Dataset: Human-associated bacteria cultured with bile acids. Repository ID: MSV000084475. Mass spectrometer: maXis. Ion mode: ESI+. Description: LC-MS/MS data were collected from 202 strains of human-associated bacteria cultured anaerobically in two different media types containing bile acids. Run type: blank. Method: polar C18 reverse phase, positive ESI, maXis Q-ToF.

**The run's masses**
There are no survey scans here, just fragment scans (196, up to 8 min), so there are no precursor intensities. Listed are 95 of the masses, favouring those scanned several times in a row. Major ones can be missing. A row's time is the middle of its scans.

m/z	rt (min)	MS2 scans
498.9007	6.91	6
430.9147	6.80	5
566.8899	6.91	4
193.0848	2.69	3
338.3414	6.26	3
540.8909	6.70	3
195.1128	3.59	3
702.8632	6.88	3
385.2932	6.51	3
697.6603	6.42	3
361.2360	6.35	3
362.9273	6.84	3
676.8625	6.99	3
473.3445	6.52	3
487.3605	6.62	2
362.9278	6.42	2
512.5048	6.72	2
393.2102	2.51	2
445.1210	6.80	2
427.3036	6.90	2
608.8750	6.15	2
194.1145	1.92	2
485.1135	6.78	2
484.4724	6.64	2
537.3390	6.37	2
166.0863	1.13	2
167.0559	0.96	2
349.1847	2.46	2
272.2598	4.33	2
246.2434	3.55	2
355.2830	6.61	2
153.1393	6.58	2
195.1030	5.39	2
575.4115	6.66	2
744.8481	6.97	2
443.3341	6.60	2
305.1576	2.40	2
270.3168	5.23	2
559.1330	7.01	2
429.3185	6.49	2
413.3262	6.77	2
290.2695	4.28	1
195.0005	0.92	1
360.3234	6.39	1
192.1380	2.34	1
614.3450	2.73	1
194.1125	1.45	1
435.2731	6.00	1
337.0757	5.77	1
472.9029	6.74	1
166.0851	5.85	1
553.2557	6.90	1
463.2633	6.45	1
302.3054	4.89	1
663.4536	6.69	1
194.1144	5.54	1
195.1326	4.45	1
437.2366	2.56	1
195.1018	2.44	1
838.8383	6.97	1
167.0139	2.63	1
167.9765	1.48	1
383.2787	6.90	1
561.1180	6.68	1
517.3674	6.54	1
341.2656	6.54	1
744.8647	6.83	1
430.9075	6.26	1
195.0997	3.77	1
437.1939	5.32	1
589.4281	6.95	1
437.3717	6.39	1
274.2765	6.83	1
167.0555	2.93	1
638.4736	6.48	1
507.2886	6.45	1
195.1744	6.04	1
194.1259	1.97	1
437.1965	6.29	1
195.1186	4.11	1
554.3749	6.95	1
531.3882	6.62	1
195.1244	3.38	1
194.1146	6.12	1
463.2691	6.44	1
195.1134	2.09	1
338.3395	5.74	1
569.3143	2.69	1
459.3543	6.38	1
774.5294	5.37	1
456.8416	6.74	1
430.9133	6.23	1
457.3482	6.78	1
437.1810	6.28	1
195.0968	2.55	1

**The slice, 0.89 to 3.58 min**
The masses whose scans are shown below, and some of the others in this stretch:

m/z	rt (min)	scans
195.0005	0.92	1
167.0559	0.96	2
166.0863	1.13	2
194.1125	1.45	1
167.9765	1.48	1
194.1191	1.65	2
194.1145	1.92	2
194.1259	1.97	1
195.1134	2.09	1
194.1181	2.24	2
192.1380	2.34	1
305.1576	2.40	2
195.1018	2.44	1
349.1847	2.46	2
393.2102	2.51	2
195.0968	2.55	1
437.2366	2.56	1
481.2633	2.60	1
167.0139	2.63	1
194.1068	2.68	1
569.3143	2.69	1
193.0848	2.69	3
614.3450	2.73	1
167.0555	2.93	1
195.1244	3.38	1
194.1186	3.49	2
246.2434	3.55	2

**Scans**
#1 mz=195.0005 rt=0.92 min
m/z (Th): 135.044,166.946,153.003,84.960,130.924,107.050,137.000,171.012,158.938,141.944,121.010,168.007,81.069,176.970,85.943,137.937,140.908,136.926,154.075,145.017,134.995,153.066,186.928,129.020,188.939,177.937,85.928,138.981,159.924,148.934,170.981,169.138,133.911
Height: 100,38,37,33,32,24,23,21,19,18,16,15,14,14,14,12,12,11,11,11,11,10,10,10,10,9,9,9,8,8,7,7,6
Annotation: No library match. No confident formula.

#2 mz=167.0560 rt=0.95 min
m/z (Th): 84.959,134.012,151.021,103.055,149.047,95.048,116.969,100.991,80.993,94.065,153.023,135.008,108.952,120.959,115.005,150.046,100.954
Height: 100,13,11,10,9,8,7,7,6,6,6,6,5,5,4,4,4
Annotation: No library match. No confident formula. By mass alone: 94.065 C6H8N+.

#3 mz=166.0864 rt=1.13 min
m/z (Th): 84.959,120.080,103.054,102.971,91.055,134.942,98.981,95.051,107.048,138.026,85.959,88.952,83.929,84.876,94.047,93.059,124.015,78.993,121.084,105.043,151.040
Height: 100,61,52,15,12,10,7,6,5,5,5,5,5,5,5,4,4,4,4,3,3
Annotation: Composition C9H12NO2+; not identified further. This scan alone may not settle the call.

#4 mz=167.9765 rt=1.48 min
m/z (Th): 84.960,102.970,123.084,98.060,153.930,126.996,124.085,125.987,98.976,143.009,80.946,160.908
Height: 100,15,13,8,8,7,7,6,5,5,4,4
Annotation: Reads as inorganic or metal-containing ion.

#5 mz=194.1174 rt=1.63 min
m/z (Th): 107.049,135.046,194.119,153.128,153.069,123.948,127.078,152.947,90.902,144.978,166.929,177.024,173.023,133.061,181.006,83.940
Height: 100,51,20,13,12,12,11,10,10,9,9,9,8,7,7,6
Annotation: Composition C11H16NO2+; not identified further.

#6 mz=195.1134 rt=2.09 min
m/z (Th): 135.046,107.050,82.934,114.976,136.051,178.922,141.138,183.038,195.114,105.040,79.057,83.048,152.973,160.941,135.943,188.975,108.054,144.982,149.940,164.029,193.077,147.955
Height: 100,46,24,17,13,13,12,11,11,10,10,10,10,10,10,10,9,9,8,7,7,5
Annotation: Composition C10H15N2O2+; not identified further. This scan alone may not settle the call.

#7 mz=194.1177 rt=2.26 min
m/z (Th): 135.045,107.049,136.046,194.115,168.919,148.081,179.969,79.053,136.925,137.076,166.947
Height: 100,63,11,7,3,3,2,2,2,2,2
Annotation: Composition C11H16NO2+; not identified further. This scan alone may not settle the call.
Peak formulas, by exact mass:
  107.049 C7H7O+
  135.045 C8H7O2+

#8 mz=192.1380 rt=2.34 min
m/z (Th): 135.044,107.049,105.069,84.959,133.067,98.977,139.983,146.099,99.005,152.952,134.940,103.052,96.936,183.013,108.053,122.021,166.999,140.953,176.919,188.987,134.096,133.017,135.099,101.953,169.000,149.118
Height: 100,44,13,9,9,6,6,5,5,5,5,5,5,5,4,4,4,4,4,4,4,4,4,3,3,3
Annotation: Composition C12H18NO+; not identified further. This scan alone may not settle the call. Much of the strong signal is not assigned to this ion.

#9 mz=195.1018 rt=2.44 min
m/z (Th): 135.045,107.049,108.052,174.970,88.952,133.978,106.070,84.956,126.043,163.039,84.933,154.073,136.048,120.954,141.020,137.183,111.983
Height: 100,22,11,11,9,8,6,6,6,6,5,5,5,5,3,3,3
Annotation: Composition C11H15O3+; not identified further. This scan alone may not settle the call.

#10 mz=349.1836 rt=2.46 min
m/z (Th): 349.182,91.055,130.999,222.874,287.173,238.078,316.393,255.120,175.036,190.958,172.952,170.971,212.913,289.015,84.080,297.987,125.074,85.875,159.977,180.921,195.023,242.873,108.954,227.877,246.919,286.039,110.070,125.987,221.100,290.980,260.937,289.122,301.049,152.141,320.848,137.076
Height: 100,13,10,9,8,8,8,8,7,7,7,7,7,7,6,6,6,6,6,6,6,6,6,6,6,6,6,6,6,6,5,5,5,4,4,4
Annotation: Best ion formula, uncertain: C18H23F2N4O+. This scan alone may not settle the call.

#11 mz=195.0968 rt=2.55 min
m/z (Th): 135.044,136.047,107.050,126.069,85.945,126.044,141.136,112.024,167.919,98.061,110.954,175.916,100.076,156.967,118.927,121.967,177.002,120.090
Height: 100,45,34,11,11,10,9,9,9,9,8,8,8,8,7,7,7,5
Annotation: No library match. No confident formula.

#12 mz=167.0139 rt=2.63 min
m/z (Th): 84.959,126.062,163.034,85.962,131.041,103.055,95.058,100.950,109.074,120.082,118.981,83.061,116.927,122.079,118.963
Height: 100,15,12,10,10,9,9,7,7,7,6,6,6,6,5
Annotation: Reads as inorganic or metal-containing ion. This scan alone may not settle the call.

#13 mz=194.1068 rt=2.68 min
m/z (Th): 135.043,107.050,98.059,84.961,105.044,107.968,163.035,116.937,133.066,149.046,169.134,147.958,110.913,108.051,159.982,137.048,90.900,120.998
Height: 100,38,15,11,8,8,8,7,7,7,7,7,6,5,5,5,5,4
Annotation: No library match. No confident formula.

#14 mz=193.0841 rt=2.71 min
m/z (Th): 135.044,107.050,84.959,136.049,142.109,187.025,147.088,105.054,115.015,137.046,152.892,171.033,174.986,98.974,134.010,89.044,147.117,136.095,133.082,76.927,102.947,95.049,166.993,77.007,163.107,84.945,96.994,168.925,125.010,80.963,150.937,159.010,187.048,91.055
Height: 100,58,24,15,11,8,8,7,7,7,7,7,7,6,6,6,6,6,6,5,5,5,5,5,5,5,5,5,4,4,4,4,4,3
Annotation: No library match. No confident formula. By mass alone: 105.054 C4H9O3+.

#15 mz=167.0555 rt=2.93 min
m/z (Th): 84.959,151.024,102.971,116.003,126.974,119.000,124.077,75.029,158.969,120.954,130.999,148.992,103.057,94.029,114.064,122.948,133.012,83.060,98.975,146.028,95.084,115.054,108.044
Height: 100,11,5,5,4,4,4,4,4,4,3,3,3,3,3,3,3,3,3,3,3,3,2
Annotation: Best ion formula, uncertain: C5H11O6+. This scan alone may not settle the call. Much of the strong signal is not assigned to this ion.

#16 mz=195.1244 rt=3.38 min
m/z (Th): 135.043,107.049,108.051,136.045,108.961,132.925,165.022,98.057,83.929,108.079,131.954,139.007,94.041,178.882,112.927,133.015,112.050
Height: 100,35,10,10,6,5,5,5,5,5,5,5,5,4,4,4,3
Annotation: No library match. Ranked ion formulas (unconfirmed): C9H15N4O+ 0.10.

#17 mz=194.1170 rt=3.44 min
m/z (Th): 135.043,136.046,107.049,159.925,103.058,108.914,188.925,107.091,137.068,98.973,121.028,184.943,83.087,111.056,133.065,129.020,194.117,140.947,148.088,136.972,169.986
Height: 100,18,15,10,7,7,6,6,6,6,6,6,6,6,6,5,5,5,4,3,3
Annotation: Composition C11H16NO2+; not identified further. This scan alone may not settle the call.

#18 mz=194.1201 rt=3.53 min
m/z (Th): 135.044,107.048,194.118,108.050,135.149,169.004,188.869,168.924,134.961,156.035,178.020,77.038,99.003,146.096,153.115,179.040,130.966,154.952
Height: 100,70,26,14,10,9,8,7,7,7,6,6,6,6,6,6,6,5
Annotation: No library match. No confident formula.

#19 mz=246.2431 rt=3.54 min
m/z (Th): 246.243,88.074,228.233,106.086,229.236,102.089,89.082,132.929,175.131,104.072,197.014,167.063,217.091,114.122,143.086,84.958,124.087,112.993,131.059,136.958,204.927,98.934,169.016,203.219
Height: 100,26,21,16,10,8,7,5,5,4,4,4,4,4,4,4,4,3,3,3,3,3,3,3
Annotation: Best ion formula, uncertain: C14H32NO2+.

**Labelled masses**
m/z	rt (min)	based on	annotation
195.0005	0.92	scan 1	unlabelled
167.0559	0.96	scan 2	unlabelled
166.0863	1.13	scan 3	probably C9H12NO2+
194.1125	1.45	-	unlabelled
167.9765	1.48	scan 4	probably an inorganic or metal-containing ion
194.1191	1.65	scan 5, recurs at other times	probably C11H16NO2+ (perhaps background, or a peak's tail)
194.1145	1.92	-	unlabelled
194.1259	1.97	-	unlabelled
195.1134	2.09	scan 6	probably C10H15N2O2+
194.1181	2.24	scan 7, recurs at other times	probably C11H16NO2+ (perhaps background, or a peak's tail)
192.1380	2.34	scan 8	probably C12H18NO+ (the spectrum may be mixed)
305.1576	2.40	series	likely an ethoxylated polymer, one of a series 44.026 Da apart in neutral mass
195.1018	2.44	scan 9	probably C11H15O3+
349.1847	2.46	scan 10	tentatively C18H23F2N4O+
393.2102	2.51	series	likely an ethoxylated polymer, one of a series 44.026 Da apart in neutral mass
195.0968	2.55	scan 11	unlabelled
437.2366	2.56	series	likely an ethoxylated polymer, one of a series 44.026 Da apart in neutral mass
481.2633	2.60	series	likely an ethoxylated polymer, one of a series 44.026 Da apart in neutral mass
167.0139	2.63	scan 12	probably an inorganic or metal-containing ion
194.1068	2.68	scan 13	unlabelled
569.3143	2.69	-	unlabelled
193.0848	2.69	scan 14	unlabelled
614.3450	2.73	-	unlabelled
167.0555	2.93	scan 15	tentatively C5H11O6+ (the spectrum may be mixed)
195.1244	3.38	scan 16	unlabelled
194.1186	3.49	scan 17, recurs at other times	probably C11H16NO2+ (perhaps background, or a peak's tail)
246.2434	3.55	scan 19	tentatively C14H32NO2+